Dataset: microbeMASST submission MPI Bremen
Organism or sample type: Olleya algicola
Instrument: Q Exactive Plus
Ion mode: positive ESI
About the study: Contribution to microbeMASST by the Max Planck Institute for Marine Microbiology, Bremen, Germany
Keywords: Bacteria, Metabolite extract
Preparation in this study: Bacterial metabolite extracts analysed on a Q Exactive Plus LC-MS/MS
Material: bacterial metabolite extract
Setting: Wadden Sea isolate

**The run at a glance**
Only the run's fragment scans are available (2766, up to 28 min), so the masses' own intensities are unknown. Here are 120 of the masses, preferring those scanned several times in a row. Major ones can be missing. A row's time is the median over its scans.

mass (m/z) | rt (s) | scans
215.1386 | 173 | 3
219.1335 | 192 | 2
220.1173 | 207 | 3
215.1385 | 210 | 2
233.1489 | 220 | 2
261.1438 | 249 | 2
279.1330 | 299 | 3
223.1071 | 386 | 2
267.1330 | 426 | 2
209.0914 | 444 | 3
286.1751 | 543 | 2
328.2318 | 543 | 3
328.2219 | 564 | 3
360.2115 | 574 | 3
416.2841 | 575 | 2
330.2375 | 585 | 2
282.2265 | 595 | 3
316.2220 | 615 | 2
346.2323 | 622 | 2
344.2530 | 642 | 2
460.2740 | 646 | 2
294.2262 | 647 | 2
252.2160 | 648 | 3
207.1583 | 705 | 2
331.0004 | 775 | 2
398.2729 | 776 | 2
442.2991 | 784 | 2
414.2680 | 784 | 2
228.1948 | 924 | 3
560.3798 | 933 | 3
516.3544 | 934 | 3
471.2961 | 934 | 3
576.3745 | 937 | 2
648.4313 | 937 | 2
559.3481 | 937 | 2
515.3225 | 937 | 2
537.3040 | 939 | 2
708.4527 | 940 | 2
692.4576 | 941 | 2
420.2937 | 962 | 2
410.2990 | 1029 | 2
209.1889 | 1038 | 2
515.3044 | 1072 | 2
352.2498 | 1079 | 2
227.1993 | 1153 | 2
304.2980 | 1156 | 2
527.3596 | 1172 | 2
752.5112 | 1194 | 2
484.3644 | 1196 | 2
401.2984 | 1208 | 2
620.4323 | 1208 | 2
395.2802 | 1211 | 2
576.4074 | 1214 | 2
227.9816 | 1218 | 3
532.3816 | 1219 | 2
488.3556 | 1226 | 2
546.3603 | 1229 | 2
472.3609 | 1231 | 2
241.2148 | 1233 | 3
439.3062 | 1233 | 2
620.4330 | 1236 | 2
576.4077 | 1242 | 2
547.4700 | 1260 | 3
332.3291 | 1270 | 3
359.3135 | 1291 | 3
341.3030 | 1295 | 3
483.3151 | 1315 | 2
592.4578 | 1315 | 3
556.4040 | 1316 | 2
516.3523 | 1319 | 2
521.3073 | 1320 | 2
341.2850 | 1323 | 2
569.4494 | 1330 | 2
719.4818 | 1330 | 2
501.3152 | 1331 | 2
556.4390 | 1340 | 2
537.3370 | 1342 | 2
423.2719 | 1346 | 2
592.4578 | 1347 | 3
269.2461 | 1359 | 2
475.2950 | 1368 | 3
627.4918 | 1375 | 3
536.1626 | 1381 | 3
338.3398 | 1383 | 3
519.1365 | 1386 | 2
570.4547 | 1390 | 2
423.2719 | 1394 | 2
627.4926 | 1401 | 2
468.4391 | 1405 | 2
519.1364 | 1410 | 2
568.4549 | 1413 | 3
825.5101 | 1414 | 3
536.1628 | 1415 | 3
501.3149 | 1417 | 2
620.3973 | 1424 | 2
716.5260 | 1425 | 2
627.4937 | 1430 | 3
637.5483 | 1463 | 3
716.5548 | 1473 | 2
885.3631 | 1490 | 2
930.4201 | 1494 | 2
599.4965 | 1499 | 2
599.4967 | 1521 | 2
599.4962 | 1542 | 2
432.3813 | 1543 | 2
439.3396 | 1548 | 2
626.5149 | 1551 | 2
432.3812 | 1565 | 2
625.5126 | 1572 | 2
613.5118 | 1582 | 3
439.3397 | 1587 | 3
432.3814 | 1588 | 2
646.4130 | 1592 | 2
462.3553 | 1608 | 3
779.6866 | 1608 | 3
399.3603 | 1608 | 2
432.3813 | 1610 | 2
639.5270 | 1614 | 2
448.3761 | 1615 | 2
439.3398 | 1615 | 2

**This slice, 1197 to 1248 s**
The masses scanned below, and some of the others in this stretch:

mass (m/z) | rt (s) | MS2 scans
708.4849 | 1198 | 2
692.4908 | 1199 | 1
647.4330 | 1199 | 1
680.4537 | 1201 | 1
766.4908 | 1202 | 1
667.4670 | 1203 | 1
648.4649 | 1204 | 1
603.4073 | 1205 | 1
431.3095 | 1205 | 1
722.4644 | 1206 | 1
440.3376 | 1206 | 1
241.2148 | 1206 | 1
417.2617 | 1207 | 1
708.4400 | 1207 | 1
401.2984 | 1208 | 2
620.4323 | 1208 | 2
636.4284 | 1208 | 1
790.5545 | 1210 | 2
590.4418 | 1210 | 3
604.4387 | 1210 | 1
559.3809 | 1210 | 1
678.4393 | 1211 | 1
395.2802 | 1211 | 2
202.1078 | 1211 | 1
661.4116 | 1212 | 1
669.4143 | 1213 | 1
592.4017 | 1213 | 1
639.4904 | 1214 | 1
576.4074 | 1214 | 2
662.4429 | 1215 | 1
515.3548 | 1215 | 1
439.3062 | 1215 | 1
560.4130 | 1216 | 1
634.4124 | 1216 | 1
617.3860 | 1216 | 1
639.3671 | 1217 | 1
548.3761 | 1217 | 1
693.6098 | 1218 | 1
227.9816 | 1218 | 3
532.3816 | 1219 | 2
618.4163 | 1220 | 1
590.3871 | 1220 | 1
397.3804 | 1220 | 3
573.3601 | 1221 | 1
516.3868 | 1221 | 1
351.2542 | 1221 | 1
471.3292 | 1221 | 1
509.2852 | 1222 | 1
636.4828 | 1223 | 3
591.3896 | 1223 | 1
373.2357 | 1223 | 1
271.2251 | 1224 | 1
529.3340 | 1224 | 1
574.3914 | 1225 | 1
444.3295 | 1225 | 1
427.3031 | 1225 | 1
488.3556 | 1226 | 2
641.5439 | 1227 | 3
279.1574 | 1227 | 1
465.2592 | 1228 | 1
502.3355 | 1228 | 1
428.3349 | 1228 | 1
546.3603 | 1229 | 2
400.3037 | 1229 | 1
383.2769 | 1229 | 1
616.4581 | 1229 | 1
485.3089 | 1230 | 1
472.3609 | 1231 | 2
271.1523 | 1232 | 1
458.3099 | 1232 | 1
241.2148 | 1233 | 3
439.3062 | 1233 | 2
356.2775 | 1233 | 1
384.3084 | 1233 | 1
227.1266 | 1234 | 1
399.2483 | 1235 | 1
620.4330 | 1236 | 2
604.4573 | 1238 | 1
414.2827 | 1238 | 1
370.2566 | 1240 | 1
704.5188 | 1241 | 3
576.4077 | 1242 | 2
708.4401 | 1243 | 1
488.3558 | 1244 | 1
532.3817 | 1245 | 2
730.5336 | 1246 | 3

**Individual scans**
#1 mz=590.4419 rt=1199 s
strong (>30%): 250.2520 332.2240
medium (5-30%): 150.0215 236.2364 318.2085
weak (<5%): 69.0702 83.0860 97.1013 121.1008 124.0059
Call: Tentatively CC(C)CCCCCCCCCC=CC(O)C(CS(=O)(=O)O)NC(=O)C(O)CCCCCCCCCCC(C)C or a related isomer (C32H63NO6S, [M+H]+). Class: Fatty Acyls.
Peak formulas, by exact mass: 83.0860 = C6H11+ | 124.0059 = C2H6NO3S+ | 150.0215 = C4H8NO3S+ | 236.2364 = C16H30N+ | 250.2520 = C17H32N+ | 318.2085 = C16H32NO3S+ | 332.2240 = C17H34NO3S+
Ranked candidates: CC(C)CCCCCCCCCC=CC(O)C(CS(=O)(=O)O)NC(=O)C(O)CCCCCCCCCCC(C)C as [M+H]+: 0.34 | CCCCCCCCCCCCC=CC(O)C(CS(=O)(=O)O)NC(=O)C(O)CCCCCCCCCCCCC as [M+H]+: 0.10 | RIF-1, CC(C)CCCCCCCCCCC(O)C(=O)NC(CS(=O)(=O)O)C(O)CC(O)CCCCCCCCCC(C)C as [M+H-H2O]+: 0.03 | other: 0.53

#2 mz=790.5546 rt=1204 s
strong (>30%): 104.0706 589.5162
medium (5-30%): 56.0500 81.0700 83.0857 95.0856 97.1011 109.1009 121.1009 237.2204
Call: Likely the lipid PS 36:1 (C42H80NO10P, [M+H]+).
Peak formulas, by exact mass: 56.0500 = C3H6N+ | 81.0700 = C6H9+ | 83.0857 = C6H11+ | 95.0856 = C7H11+ | 97.1011 = C7H13+ | 104.0706 = C4H10NO2+ | 109.1009 = C8H13+ | 121.1009 = C9H13+ | 237.2204 = C16H29O+ | 589.5162 = C38H69O4+

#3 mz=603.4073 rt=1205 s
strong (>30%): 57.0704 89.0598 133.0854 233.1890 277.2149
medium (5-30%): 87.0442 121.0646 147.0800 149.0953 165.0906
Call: Tentatively Igepal CA, CC(C)(C)CC(C)(C)c1ccc(OCCOCCOCCOCCOCCOCCOCCOCCOCCO)cc1 (C32H58O10, [M+H]+). Class: Benzene and substituted derivatives.
Peak formulas, by exact mass: 57.0704 = C4H9+ | 87.0442 = C4H7O2+ | 89.0598 = C4H9O2+ | 121.0646 = C8H9O+ | 133.0854 = C6H13O3+ | 147.0800 = C10H11O+ | 149.0953 = C10H13O+ | 165.0906 = C10H13O2+ | 233.1890 = C16H25O+ | 277.2149 = C18H29O2+
Ranked candidates for C32H58O10 [M+H]+: Igepal CA, CC(C)(C)CC(C)(C)c1ccc(OCCOCCOCCOCCOCCOCCOCCOCCOCCO)cc1: 0.58 | other: 0.42

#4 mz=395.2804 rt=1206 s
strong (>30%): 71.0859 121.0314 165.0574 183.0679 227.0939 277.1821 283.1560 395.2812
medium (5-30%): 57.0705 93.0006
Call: Small ions: 71.0859 C5H11+, 57.0705 C4H9+. Tentative formulas, best first: C20H43O5S+, score 0.16. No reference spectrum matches.

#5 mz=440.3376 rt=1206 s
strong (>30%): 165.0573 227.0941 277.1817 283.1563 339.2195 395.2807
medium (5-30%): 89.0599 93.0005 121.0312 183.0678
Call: Losses from the precursor: C2H7N to 395.2807. Small ions: 89.0599 C4H9O2+. Formula: undetermined. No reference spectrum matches.

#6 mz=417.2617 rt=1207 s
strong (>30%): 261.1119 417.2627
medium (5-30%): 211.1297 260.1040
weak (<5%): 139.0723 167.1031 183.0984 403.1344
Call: Formula: undetermined. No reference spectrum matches.

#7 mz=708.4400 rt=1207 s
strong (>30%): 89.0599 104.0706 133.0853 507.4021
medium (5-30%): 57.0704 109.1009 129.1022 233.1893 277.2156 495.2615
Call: Small ions: 129.1022 C6H13N2O+, 109.1009 C8H13+, 104.0706 C4H10NO2+, 89.0599 C4H9O2+, 57.0704 C4H9+. Often a marker: 89.0599 (polyethylene glycol unit); isomers are possible. Formula: undetermined. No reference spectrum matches.

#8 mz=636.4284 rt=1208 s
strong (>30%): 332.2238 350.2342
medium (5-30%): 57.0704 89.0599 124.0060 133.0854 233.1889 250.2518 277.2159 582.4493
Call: Tentative composition C32H62NO11+. Another ion of the same compound would help confirm this.

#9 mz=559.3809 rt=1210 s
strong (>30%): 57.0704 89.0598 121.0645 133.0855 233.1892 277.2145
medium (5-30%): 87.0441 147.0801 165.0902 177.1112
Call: Likely Anapoe-X-114, CC(C)(C)CC(C)(C)c1ccc(OCCOCCOCCOCCOCCOCCOCCOCCO)cc1 (C30H54O9, [M+H]+).
Peak formulas, by exact mass: 57.0704 = C4H9+ from *C(C)(C)C | 87.0441 = C4H7O2+ | 89.0598 = C4H9O2+ from *CCOCCO | 121.0645 = C8H9O+ | 133.0855 = C6H13O3+ from *CCOCCOCCO | 147.0801 = C10H11O+ | 165.0902 = C10H13O2+ | 177.1112 = C8H17O4+ from *CCOCCOCCOCCO | 233.1892 = C16H25O+ from *CCOc1ccc(C(C)(C)CC(C)(C)C)cc1 | 277.2145 = C18H29O2+ from *CCOCCOc1ccc(C(C)(C)CC(C)(C)C)cc1
Ranked candidates for C30H54O9 [M+H]+: Anapoe-X-114, CC(C)(C)CC(C)(C)c1ccc(OCCOCCOCCOCCOCCOCCOCCOCCO)cc1: 0.70 | other: 0.30

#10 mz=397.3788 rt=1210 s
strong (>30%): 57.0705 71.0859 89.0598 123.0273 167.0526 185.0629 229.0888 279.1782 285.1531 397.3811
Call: Tentative composition C29H49+. This scan alone may not settle the call. Much of the strong signal is not assigned to this ion.

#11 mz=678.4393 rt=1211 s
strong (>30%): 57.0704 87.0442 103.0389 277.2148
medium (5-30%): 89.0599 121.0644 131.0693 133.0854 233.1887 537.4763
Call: C34H64NO12+; most likely C34H60O12 as [M+NH4]+. No structure assigned. This scan alone may not settle the call.
Peak formulas, by exact mass: 57.0704 = C4H9+ | 87.0442 = C4H7O2+ | 89.0599 = C4H9O2+ | 103.0389 = C4H7O3+ | 121.0644 = C8H9O+ | 131.0693 = C6H11O3+ | 133.0854 = C6H13O3+ | 233.1887 = C16H25O+ | 277.2148 = C18H29O2+
Ranked candidates for C34H60O12 [M+NH4]+: CC(C)(C)CC(C)(C)c1ccc(OCCOCCOCCOCCOCCOCCOCCOCCOCCOCC(=O)O)cc1 (in silico): 0.12 | CCCCCCCCc1ccc(OCCOCCOCCOCCOCCOCCOCCOCCOCCOCC(=O)O)cc1: 0.08 | other: 0.80

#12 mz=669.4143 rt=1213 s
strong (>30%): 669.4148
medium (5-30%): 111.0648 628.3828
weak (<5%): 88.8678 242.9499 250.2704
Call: Composition C34H62NaO11+; not identified further. Another ion of the same compound would help confirm this.

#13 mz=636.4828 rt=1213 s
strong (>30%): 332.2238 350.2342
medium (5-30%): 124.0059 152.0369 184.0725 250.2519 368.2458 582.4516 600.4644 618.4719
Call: Tentative composition C34H70NO7S+.
Peak formulas, by exact mass: 124.0059 = C2H6NO3S+ | 152.0369 = C4H10NO3S+ | 250.2519 = C17H32N+ | 332.2238 = C17H34NO3S+ | 350.2342 = C17H36NO4S+ | 368.2458 = C17H38NO5S+ | 582.4516 = C34H64NO4S+ (3 H2O lost) | 600.4644 = C34H66NO5S+ (2 H2O lost) | 618.4719 = C34H68NO6S+ (H2O lost)

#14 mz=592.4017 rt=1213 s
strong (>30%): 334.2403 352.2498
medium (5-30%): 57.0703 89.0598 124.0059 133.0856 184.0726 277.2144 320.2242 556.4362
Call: Tentative composition C30H58NO10+. This spectrum alone may not be enough to confirm it.

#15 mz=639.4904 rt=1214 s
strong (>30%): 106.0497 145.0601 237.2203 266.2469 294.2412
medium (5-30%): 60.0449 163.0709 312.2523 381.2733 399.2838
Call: C36H67N2O7+; most likely C36H66N2O7 as [M+H]+. No structure assigned. Class: Carboxylic acids and derivatives.
Peak formulas, by exact mass: 60.0449 = C2H6NO+ | 106.0497 = C3H8NO3+ | 145.0601 = C5H9N2O3+ | 163.0709 = C5H11N2O4+ | 237.2203 = C16H29O+ | 266.2469 = C17H32NO+ | 294.2412 = C18H32NO2+ | 312.2523 = C18H34NO3+ | 381.2733 = C21H37N2O4+ | 399.2838 = C21H39N2O5+

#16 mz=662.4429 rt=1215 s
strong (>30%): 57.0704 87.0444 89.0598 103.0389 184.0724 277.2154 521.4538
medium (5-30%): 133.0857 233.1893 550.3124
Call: Small ions: 133.0857 C6H13O3+, 103.0389 C4H7O3+, 89.0598 C4H9O2+, 87.0444 C4H7O2+, 57.0704 C4H9+. Often a marker: 133.0857 (polyethylene glycol unit), 89.0598 (polyethylene glycol unit); isomers are possible. Formula: undetermined. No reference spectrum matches.

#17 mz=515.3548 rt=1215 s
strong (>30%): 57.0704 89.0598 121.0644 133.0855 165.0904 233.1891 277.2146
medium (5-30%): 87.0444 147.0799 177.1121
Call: Likely CC(C)(C)CC(C)(C)c1ccc(OCCOCCOCCOCCOCCOCCOCCO)cc1 (C28H50O8, [M+H]+). Class: Benzene and substituted derivatives.
Peak formulas, by exact mass: 57.0704 = C4H9+ from *C(C)(C)C | 87.0444 = C4H7O2+ | 121.0644 = C8H9O+ | 147.0799 = C10H11O+ | 165.0904 = C10H13O2+ | 233.1891 = C16H25O+ from *CCOc1ccc(C(C)(C)CC(C)(C)C)cc1 | 277.2146 = C18H29O2+ from *CCOCCOc1ccc(C(C)(C)CC(C)(C)C)cc1
Ranked candidates for C28H50O8 [M+H]+: CC(C)(C)CC(C)(C)c1ccc(OCCOCCOCCOCCOCCOCCOCCO)cc1: 0.72 | other: 0.28

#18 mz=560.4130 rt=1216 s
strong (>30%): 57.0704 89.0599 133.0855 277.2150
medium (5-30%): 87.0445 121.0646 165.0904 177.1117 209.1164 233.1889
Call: Tentatively CCOCCOCCOCCOCCOCCOCCOCCOc1ccc(C(C)(C)CC(C)(C)C)cc1 (C30H54O8, [M+NH4]+). Class: Benzene and substituted derivatives.
Peak formulas, by exact mass: 57.0704 = C4H9+ | 87.0445 = C4H7O2+ | 121.0646 = C8H9O+ | 165.0904 = C10H13O2+ | 209.1164 = C12H17O3+ | 233.1889 = C16H25O+ | 277.2150 = C18H29O2+
Ranked candidates for C30H54O8 [M+NH4]+: CCOCCOCCOCCOCCOCCOCCOCCOc1ccc(C(C)(C)CC(C)(C)C)cc1: 0.56 | other: 0.44

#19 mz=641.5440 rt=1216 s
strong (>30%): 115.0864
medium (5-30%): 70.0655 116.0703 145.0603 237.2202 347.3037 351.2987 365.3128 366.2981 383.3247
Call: C37H73N2O6+; most likely C37H72N2O6 as [M+H]+. No structure assigned. Class: Carboxylic acids and derivatives.
Peak formulas, by exact mass: 70.0655 = C4H8N+ | 115.0864 = C5H11N2O+ | 116.0703 = C5H10NO2+ | 145.0603 = C5H9N2O3+ | 237.2202 = C16H29O+ | 347.3037 = C22H39N2O+ | 351.2987 = C21H39N2O2+ | 366.2981 = C22H40NO3+ | 383.3247 = C22H43N2O3+
Ranked candidates for C37H72N2O6 [M+H]+: CC(C)CCCCCCCCCCCC(CC(=O)NC(CCCN)C(=O)O)OC(=O)CC(O)CCCCCCCCCC(C)C (in silico): 0.12 | CC(C)CCCCCCCCCCCC(O)CC(=O)NC(CCCN)C(=O)OC(CCCCCCCCCC(C)C)CC(=O)O (in silico): 0.04 | other: 0.84

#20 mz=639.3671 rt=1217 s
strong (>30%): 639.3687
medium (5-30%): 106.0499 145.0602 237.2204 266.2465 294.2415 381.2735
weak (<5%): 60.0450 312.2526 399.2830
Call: Composition C32H56NaO11+; not identified further. Another ion of the same compound would help confirm this.

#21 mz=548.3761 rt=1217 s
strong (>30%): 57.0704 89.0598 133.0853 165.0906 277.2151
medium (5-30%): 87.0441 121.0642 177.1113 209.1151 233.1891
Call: C28H54NO9+; most likely C28H50O9 as [M+NH4]+. No structure assigned.
Peak formulas, by exact mass: 57.0704 = C4H9+ | 87.0441 = C4H7O2+ | 89.0598 = C4H9O2+ | 121.0642 = C8H9O+ | 133.0853 = C6H13O3+ | 165.0906 = C10H13O2+ | 177.1113 = C8H17O4+ | 233.1891 = C16H25O+ | 277.2151 = C18H29O2+

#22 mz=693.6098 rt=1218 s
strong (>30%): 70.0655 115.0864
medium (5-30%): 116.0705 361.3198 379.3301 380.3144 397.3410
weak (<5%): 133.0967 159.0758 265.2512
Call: C42H81N2O5+; most likely C42H80N2O5 as [M+H]+. No structure assigned. Class: Carboxylic acids and derivatives.
Peak formulas, by exact mass: 70.0655 = C4H8N+ | 115.0864 = C5H11N2O+ | 116.0705 = C5H10NO2+ | 133.0967 = C5H13N2O2+ | 361.3198 = C23H41N2O+ | 379.3301 = C23H43N2O2+ | 380.3144 = C23H42NO3+ | 397.3410 = C23H45N2O3+
Ranked candidates for C42H80N2O5 [M+H]+: CCCCCCCCCCCCCCCC(CC(=O)NC(CCCN)C(=O)O)OC(=O)CCCCCCCCCC1CC1CCCCCC: 0.24 | CCCCCCCCCC=CCCCCCCCC(=O)OC(CCCCCCCCC)CCCCCCCC(=O)NC(CCCN)C(=O)O: 0.03 | CCCCCCCCC=CCCCCCCCCC(=O)OC(CCCCCCCCCCCCCCC)CC(=O)NC(CCCN)C(=O)O (in silico): 0.03 | other: 0.70

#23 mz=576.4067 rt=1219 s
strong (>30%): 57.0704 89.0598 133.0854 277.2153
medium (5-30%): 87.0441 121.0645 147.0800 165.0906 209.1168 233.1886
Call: Appears at about the same time as scan 9, and together they fit one molecule, C30H54O9, as [M+H]+ there and [M+NH4]+ here. Tentatively Anapoe-X-114, CC(C)(C)CC(C)(C)c1ccc(OCCOCCOCCOCCOCCOCCOCCOCCO)cc1 (C30H54O9, [M+NH4]+).
Peak formulas, by exact mass: 57.0704 = C4H9+ | 87.0441 = C4H7O2+ | 89.0598 = C4H9O2+ | 121.0645 = C8H9O+ | 133.0854 = C6H13O3+ | 147.0800 = C10H11O+ | 165.0906 = C10H13O2+ | 209.1168 = C12H17O3+ | 233.1886 = C16H25O+ | 277.2153 = C18H29O2+
Ranked candidates for C30H54O9 [M+NH4]+: Anapoe-X-114, CC(C)(C)CC(C)(C)c1ccc(OCCOCCOCCOCCOCCOCCOCCOCCO)cc1: 0.52 | CCCCCCCCc1ccc(OCCOCCOCCOCCOCCOCCOCCOCCO)cc1: 0.11 | other: 0.37

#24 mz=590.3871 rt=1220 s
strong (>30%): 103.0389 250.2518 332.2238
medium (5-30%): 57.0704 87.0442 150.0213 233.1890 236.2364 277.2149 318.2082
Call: Tentative composition C30H56NO10+.
Peak formulas, by exact mass: 57.0704 = C4H9+ | 87.0442 = C4H7O2+ | 103.0389 = C4H7O3+ | 233.1890 = C16H25O+ | 236.2364 = C16H30N+ | 250.2518 = C17H32N+ | 277.2149 = C18H29O2+

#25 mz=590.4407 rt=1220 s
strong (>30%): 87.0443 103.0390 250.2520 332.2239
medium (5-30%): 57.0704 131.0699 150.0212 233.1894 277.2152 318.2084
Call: Tentative composition C32H64NO6S+.
Peak formulas, by exact mass: 57.0704 = C4H9+ | 87.0443 = C4H7O2+ | 103.0390 = C4H7O3+ | 131.0699 = C6H11O3+ | 150.0212 = C4H8NO3S+ | 233.1894 = C16H25O+ | 250.2520 = C17H32N+ | 277.2152 = C18H29O2+ | 318.2084 = C16H32NO3S+ | 332.2239 = C17H34NO3S+
Ranked candidates: CC(C)CCCCCCCCCC=CC(O)C(CS(=O)(=O)O)NC(=O)C(O)CCCCCCCCCCC(C)C as [M+H]+: 0.20 | RIF-1, CC(C)CCCCCCCCCCC(O)C(=O)NC(CS(=O)(=O)O)C(O)CC(O)CCCCCCCCCC(C)C as [M+H-H2O]+: 0.15 | CCCCCCCCCCCCC=CC(O)C(CS(=O)(=O)O)NC(=O)C(O)CCCCCCCCCCCCC as [M+H]+: 0.05 | other: 0.60

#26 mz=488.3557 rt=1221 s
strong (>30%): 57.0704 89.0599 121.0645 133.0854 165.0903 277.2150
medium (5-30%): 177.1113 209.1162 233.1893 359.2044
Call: Likely CC(C)(C)CC(C)(C)c1ccc(OCCOCCOCCOCCOCCOCCO)cc1 (C26H46O7, [M+NH4]+).
Peak formulas, by exact mass: 57.0704 = C4H9+ from *C(C)(C)C | 121.0645 = C8H9O+ | 165.0903 = C10H13O2+ | 209.1162 = C12H17O3+ | 233.1893 = C16H25O+ from *CCOc1ccc(C(C)(C)CC(C)(C)C)cc1 | 359.2044 = C18H31O7+ from *c1ccc(OCCOCCOCCOCCOCCOCCO)cc1
Ranked candidates for C26H46O7 [M+NH4]+: CC(C)(C)CC(C)(C)c1ccc(OCCOCCOCCOCCOCCOCCO)cc1: 0.77 | other: 0.23

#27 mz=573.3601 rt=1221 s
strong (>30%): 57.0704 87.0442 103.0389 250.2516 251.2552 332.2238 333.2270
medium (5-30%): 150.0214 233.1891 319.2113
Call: Tentative composition C30H53O10+. Another ion of the same compound would help confirm this.
Peak formulas, by exact mass: 57.0704 = C4H9+ | 87.0442 = C4H7O2+ | 103.0389 = C4H7O3+ | 233.1891 = C16H25O+ | 319.2113 = C16H31O6+ | 333.2270 = C17H33O6+

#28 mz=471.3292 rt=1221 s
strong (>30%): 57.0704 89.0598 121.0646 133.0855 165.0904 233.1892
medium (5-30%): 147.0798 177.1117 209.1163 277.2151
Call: Appears at about the same time as scan 26, and the two masses fit one molecule, C26H46O7, as [M+NH4]+ there and [M+H]+ here. Likely CC(C)(C)CC(C)(C)c1ccc(OCCOCCOCCOCCOCCOCCO)cc1 (C26H46O7, [M+H]+).
Peak formulas, by exact mass: 57.0704 = C4H9+ from *C(C)(C)C | 121.0646 = C8H9O+ | 147.0798 = C10H11O+ | 165.0904 = C10H13O2+ | 209.1163 = C12H17O3+ | 233.1892 = C16H25O+ from *CCOc1ccc(C(C)(C)CC(C)(C)C)cc1 | 277.2151 = C18H29O2+ from *CCOCCOc1ccc(C(C)(C)CC(C)(C)C)cc1
Ranked candidates for C26H46O7 [M+H]+: CC(C)(C)CC(C)(C)c1ccc(OCCOCCOCCOCCOCCOCCO)cc1: 0.77 | other: 0.23

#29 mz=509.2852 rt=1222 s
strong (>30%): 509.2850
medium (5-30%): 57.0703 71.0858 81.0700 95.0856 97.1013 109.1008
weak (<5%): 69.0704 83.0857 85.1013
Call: Comes out with scan 26, and the two masses fit one molecule, C26H46O7, as [M+NH4]+ there and [M+K]+ here. That would make the ion C26H46KO7+.
Peak formulas, by exact mass: 57.0703 = C4H9+ | 69.0704 = C5H9+ | 71.0858 = C5H11+ | 81.0700 = C6H9+ | 83.0857 = C6H11+ | 85.1013 = C6H13+ | 95.0856 = C7H11+ | 97.1013 = C7H13+ | 109.1008 = C8H13+ | 509.2850 = C26H46KO7+ precursor

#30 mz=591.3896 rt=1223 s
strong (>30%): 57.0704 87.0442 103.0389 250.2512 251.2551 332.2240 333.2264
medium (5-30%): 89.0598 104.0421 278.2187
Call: Tentative composition C30H56NO10+. The selected precursor is its M+1 isotope peak.

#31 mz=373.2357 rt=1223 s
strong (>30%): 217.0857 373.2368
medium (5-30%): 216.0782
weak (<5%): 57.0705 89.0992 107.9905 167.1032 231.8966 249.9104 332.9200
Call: Tentative formulas, best first: C23H33O4+, score 0.65. Assuming C23H33O4+: peaks explained: 217.0857 C13H13O3+, 57.0705 C4H9+. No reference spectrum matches.

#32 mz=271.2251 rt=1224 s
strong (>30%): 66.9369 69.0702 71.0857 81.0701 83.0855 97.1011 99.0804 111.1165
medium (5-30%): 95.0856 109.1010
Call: Composition C16H31O3+; not identified further. This scan alone may not settle the call.
Peak formulas, by exact mass: 69.0702 = C5H9+ | 71.0857 = C5H11+ | 81.0701 = C6H9+ | 83.0855 = C6H11+ | 95.0856 = C7H11+ | 97.1011 = C7H13+ | 99.0804 = C6H11O+ | 109.1010 = C8H13+ | 111.1165 = C8H15+

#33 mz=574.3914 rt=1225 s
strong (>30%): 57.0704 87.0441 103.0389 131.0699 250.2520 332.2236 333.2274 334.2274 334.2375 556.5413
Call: Tentative composition C30H56NO9+.
Peak formulas, by exact mass: 57.0704 = C4H9+ | 87.0441 = C4H7O2+ | 103.0389 = C4H7O3+ | 131.0699 = C6H11O3+ | 250.2520 = C17H32N+ | 333.2274 = C17H33O6+

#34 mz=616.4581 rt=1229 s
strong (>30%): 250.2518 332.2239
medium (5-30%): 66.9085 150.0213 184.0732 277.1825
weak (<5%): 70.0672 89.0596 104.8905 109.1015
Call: Tentative composition C34H66NO6S+.
Peak formulas, by exact mass: 109.1015 = C8H13+ | 150.0213 = C4H8NO3S+ | 250.2518 = C17H32N+ | 277.1825 = C14H29O3S+ | 332.2239 = C17H34NO3S+

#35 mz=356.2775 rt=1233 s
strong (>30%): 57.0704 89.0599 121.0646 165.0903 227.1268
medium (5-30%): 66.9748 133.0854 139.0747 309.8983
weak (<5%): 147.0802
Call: Composition C20H38NO4+; not identified further. Class: Benzene and substituted derivatives.
Peak formulas, by exact mass: 57.0704 = C4H9+ | 121.0646 = C8H9O+ | 139.0747 = C8H11O2+ | 147.0802 = C10H11O+ | 165.0903 = C10H13O2+ | 227.1268 = C12H19O4+

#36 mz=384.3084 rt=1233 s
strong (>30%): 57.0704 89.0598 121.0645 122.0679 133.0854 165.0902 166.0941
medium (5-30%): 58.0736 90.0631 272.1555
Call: C22H42NO4+; most likely C22H38O4 as [M+NH4]+. No structure assigned.
Peak formulas, by exact mass: 57.0704 = C4H9+ | 121.0645 = C8H9O+ | 165.0902 = C10H13O2+

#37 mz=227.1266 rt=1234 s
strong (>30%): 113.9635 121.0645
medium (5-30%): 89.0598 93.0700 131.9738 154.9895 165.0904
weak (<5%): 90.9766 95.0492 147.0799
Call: C12H19O4+; most likely C12H18O4 as [M+H]+. No structure assigned.
Peak formulas, by exact mass: 89.0598 = C4H9O2+ | 93.0700 = C7H9+ | 121.0645 = C8H9O+ | 165.0904 = C10H13O2+ (C2H6O2 lost)
Ranked candidates for C12H18O4 [M+H]+: 2-[2-(2-phenoxyethoxy)ethoxy]ethanol, OCCOCCOCCOc1ccccc1: 0.52 | other: 0.48

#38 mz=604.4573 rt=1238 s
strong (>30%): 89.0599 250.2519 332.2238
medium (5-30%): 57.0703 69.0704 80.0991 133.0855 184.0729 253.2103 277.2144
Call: C33H66NO6S+; most likely C33H65NO6S as [M+H]+. No structure assigned.
Peak formulas, by exact mass: 57.0703 = C4H9+ | 69.0704 = C5H9+ | 250.2519 = C17H32N+ | 277.2144 = C18H29O2+ | 332.2238 = C17H34NO3S+
Ranked candidates for C33H65NO6S [M+H]+: CC(C)CCCCCCCCCC=CC(O)C(CS(=O)(=O)O)NC(=O)C(O)CCCCCCCCCCCC(C)C (in silico): 0.20 | CCCCCCCCCCCCC=CC(O)C(CS(=O)(=O)O)NC(=O)C(O)CCCCCCCCCCCCCC: 0.03 | other: 0.77

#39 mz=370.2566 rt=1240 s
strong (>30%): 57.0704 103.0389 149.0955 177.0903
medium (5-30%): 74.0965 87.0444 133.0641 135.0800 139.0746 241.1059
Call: Composition C20H36NO5+; not identified further.
Peak formulas, by exact mass: 57.0704 = C4H9+ | 87.0444 = C4H7O2+ | 103.0389 = C4H7O3+ | 133.0641 = C9H9O+ | 135.0800 = C9H11O+ | 139.0746 = C8H11O2+ | 149.0955 = C10H13O+ | 177.0903 = C11H13O2+ | 241.1059 = C12H17O5+

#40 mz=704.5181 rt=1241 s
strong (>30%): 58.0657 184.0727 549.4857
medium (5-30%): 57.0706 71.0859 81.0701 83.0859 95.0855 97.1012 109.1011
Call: Fragments are those of a phosphatidylcholine. Mass fits PC 30:1, C38H74NO8P, as [M+H]+.
Peak formulas, by exact mass: 57.0706 = C4H9+ | 58.0657 = C3H8N+ | 71.0859 = C5H11+ | 81.0701 = C6H9+ | 83.0859 = C6H11+ | 95.0855 = C7H11+ | 97.1012 = C7H13+ | 109.1011 = C8H13+ | 184.0727 = C5H15NO4P+ | 549.4857 = C35H65O4+

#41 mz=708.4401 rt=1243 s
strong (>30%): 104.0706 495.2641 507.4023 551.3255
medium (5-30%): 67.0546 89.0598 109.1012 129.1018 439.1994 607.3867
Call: Small ions: 109.1012 C8H13+, 104.0706 C4H10NO2+, 89.0598 C4H9O2+, 67.0546 C5H7+. Often a marker: 89.0598 (polyethylene glycol unit); isomers are possible. Formula: undetermined. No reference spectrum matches.

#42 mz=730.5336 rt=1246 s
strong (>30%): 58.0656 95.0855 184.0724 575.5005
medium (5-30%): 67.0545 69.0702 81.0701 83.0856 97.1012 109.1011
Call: Fragments are those of a phosphatidylcholine. Mass fits PC 32:2, C40H76NO8P, as [M+H]+.
Peak formulas, by exact mass: 58.0656 = C3H8N+ | 67.0545 = C5H7+ | 69.0702 = C5H9+ | 81.0701 = C6H9+ | 83.0856 = C6H11+ | 95.0855 = C7H11+ | 97.1012 = C7H13+ | 109.1011 = C8H13+ | 184.0724 = C5H15NO4P+ | 575.5005 = C37H67O4+

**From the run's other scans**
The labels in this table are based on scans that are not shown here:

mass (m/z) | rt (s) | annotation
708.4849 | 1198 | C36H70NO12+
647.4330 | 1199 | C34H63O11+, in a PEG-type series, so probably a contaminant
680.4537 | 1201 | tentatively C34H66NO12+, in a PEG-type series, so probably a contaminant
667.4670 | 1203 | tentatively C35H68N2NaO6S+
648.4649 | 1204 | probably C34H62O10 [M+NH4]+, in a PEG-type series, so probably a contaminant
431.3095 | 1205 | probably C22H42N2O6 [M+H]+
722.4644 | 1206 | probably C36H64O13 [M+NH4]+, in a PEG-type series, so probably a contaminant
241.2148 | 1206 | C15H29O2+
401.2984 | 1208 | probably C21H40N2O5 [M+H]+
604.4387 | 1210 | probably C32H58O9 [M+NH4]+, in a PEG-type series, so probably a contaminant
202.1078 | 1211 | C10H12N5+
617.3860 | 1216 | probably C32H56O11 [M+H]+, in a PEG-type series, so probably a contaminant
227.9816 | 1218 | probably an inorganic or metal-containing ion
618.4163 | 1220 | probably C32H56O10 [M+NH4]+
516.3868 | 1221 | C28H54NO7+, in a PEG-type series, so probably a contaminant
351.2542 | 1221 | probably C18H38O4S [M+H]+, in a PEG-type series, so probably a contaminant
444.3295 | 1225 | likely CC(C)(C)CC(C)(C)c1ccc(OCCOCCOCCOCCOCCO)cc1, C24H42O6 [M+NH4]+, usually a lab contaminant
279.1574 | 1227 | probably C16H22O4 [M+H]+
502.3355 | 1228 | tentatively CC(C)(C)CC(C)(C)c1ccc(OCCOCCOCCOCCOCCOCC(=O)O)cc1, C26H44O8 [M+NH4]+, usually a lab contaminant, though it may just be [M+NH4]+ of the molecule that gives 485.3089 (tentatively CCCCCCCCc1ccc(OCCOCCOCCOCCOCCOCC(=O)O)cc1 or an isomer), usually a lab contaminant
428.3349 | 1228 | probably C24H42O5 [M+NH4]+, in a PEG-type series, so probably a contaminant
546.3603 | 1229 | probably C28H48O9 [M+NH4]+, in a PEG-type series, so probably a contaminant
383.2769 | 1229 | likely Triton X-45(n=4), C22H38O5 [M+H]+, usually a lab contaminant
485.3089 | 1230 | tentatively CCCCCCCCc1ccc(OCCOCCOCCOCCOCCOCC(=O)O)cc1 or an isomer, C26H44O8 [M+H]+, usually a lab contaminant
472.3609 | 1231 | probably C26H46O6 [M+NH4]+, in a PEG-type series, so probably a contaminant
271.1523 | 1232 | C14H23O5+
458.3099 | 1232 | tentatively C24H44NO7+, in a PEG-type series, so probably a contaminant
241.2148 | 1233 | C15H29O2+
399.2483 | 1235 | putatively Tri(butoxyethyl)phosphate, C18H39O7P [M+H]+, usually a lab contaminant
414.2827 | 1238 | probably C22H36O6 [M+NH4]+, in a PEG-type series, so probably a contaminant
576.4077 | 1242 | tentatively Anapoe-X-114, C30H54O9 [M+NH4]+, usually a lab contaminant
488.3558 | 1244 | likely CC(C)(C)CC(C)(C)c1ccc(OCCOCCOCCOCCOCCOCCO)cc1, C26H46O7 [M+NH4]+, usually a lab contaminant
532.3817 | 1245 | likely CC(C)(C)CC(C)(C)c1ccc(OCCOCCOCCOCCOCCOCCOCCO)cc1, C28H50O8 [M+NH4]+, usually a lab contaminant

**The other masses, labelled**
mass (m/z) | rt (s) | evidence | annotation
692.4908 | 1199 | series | likely an ethoxylated polymer, one of a series 44.026 Da apart in neutral mass
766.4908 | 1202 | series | likely an ethoxylated polymer, one of a series 44.026 Da apart in neutral mass
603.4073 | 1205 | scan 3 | tentatively Igepal CA, C32H58O10 [M+H]+, usually a lab contaminant
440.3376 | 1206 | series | likely an ethoxylated polymer, one of a series 44.026 Da apart in neutral mass
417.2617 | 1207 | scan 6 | not assigned
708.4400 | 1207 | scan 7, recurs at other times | not assigned (perhaps background, or a peak's tail)
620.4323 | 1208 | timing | probably [M+NH4]+ of the molecule that gives 603.4073 (tentatively Igepal CA), usually a lab contaminant
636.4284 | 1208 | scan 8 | tentatively C32H62NO11+, in a PEG-type series, so probably a contaminant
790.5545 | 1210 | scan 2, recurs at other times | likely PS 36:1, C42H80NO10P [M+H]+ (perhaps background, or a peak's tail)
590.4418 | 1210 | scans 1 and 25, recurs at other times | tentatively CC(C)CCCCCCCCCC=CC(O)C(CS(=O)(=O)O)NC(=O)C(O)CCCCCCCCCCC(C)C or an isomer, C32H63NO6S [M+H]+ (perhaps background, or a peak's tail)
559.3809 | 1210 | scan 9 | likely Anapoe-X-114, C30H54O9 [M+H]+, usually a lab contaminant
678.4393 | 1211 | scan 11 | probably C34H60O12 [M+NH4]+, in a PEG-type series, so probably a contaminant
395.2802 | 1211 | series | likely an ethoxylated polymer, one of a series 44.026 Da apart in neutral mass
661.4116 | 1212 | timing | probably [M+H]+ of the molecule that gives 678.4393 (C34H60O12), in a PEG-type series, so probably a contaminant
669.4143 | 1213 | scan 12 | probably C34H62NaO11+
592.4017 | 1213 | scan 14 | tentatively C30H58NO10+, in a PEG-type series, so probably a contaminant
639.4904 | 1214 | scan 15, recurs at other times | probably C36H66N2O7 [M+H]+ (perhaps background, or a peak's tail)
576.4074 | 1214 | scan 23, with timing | probably [M+NH4]+ of the molecule that gives 559.3809 (likely Anapoe-X-114), usually a lab contaminant
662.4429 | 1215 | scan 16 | not assigned
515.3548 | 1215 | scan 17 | likely CC(C)(C)CC(C)(C)c1ccc(OCCOCCOCCOCCOCCOCCOCCO)cc1, C28H50O8 [M+H]+, usually a lab contaminant
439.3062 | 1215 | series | likely an ethoxylated polymer, one of a series 44.026 Da apart in neutral mass
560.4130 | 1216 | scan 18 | tentatively CCOCCOCCOCCOCCOCCOCCOCCOc1ccc(C(C)(C)CC(C)(C)C)cc1, C30H54O8 [M+NH4]+, usually a lab contaminant
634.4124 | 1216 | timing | probably [M+NH4]+ of the molecule that gives 617.3860 (C32H56O11), in a PEG-type series, so probably a contaminant
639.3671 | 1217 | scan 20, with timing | probably [M+Na]+ of the molecule that gives 617.3860 (C32H56O11), in a PEG-type series, so probably a contaminant
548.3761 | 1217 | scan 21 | probably C28H50O9 [M+NH4]+, in a PEG-type series, so probably a contaminant
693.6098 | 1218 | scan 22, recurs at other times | probably C42H80N2O5 [M+H]+ (perhaps background, or a peak's tail)
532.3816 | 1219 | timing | probably [M+NH4]+ of the molecule that gives 515.3548 (C28H50O8), usually a lab contaminant
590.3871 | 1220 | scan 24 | tentatively C30H56NO10+, in a PEG-type series, so probably a contaminant
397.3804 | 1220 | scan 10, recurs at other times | tentatively C29H49+ (the spectrum may be mixed) (perhaps background, or a peak's tail)
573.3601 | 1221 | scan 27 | tentatively C30H53O10+, in a PEG-type series, so probably a contaminant
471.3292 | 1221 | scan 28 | likely CC(C)(C)CC(C)(C)c1ccc(OCCOCCOCCOCCOCCOCCO)cc1, C26H46O7 [M+H]+, usually a lab contaminant
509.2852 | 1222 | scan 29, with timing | probably [M+K]+ of the molecule that gives 471.3292 (C26H46O7), usually a lab contaminant
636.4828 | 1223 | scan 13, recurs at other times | tentatively C34H70NO7S+ (perhaps background, or a peak's tail)
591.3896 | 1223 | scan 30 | perhaps an isotope peak of C30H56NO10+
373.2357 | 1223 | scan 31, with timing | probably [M+Na]+ of the molecule that gives 351.2542 (C18H38O4S), in a PEG-type series, so probably a contaminant
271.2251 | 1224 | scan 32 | probably C16H31O3+
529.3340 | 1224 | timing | probably [M+H]+ of the molecule that gives 546.3603 (C28H48O9), in a PEG-type series, so probably a contaminant
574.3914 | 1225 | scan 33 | tentatively C30H56NO9+
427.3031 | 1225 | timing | probably [M+H]+ of the molecule that gives 444.3295 (likely CC(C)(C)CC(C)(C)c1ccc(OCCOCCOCCOCCOCCO)cc1), usually a lab contaminant
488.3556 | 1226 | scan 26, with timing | probably [M+NH4]+ of the molecule that gives 471.3292 (C26H46O7), usually a lab contaminant
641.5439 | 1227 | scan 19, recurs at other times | probably C37H72N2O6 [M+H]+ (perhaps background, or a peak's tail)
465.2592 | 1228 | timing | probably [M+K]+ of the molecule that gives 444.3295 (likely CC(C)(C)CC(C)(C)c1ccc(OCCOCCOCCOCCOCCO)cc1), usually a lab contaminant
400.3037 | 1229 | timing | probably [M+NH4]+ of the molecule that gives 383.2769 (likely Triton X-45(n=4)), usually a lab contaminant
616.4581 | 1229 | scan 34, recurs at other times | tentatively C34H66NO6S+ (perhaps background, or a peak's tail)
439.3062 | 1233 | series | likely an ethoxylated polymer, one of a series 44.026 Da apart in neutral mass
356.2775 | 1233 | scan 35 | C20H38NO4+, in a PEG-type series, so probably a contaminant
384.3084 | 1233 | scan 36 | probably C22H38O4 [M+NH4]+, in a PEG-type series, so probably a contaminant
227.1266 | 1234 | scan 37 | probably C12H18O4 [M+H]+
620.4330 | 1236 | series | likely an ethoxylated polymer, one of a series 44.026 Da apart in neutral mass
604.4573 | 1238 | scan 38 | probably C33H65NO6S [M+H]+
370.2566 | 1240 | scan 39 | C20H36NO5+, in a PEG-type series, so probably a contaminant
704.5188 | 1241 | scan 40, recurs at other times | PC 30:1, C38H74NO8P [M+H]+ (perhaps background, or a peak's tail)
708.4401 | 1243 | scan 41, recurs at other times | not assigned (perhaps background, or a peak's tail)
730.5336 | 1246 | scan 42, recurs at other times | PC 32:2, C40H76NO8P [M+H]+ (perhaps background, or a peak's tail)

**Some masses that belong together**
- At 1205 s, 2 masses probably come from one molecule, tentatively Igepal CA (C32H58O10), usually a lab contaminant: 603.4073 [M+H]+ and 620.4323 [M+NH4]+.
- At 1210 s, 2 masses probably come from one molecule, likely Anapoe-X-114 (C30H54O9), usually a lab contaminant: 559.3809 [M+H]+ and 576.4074 [M+NH4]+.
- At 1211 s, 2 masses probably come from one molecule, C34H60O12, in a PEG-type series, so probably a contaminant: 678.4393 [M+NH4]+ and 661.4116 [M+H]+.
- At 1215 s, 2 masses probably come from one molecule, likely CC(C)(C)CC(C)(C)c1ccc(OCCOCCOCCOCCOCCOCCOCCO)cc1 (C28H50O8), usually a lab contaminant: 515.3548 [M+H]+ and 532.3816 [M+NH4]+.
- At 1216 s, 3 masses probably come from one molecule, C32H56O11, in a PEG-type series, so probably a contaminant: 617.3860 [M+H]+, 639.3671 [M+Na]+ and 634.4124 [M+NH4]+.
- At 1221 s, 2 masses probably come from one molecule, C18H38O4S, in a PEG-type series, so probably a contaminant: 351.2542 [M+H]+ and 373.2357 [M+Na]+.
- At 1221 s, 3 masses probably come from one molecule, likely CC(C)(C)CC(C)(C)c1ccc(OCCOCCOCCOCCOCCOCCO)cc1 (C26H46O7), usually a lab contaminant: 471.3292 [M+H]+, 488.3556 [M+NH4]+ and 509.2852 [M+K]+.
- At 1225 s, 3 masses probably come from one molecule, likely CC(C)(C)CC(C)(C)c1ccc(OCCOCCOCCOCCOCCO)cc1 (C24H42O6), usually a lab contaminant: 444.3295 [M+NH4]+, 427.3031 [M+H]+ and 465.2592 [M+K]+.
- At 1229 s, 2 masses probably come from one molecule, C28H48O9, in a PEG-type series, so probably a contaminant: 546.3603 [M+NH4]+ and 529.3340 [M+H]+.
- At 1229 s, 2 masses probably come from one molecule, likely Triton X-45(n=4) (C22H38O5), usually a lab contaminant: 383.2769 [M+H]+ and 400.3037 [M+NH4]+.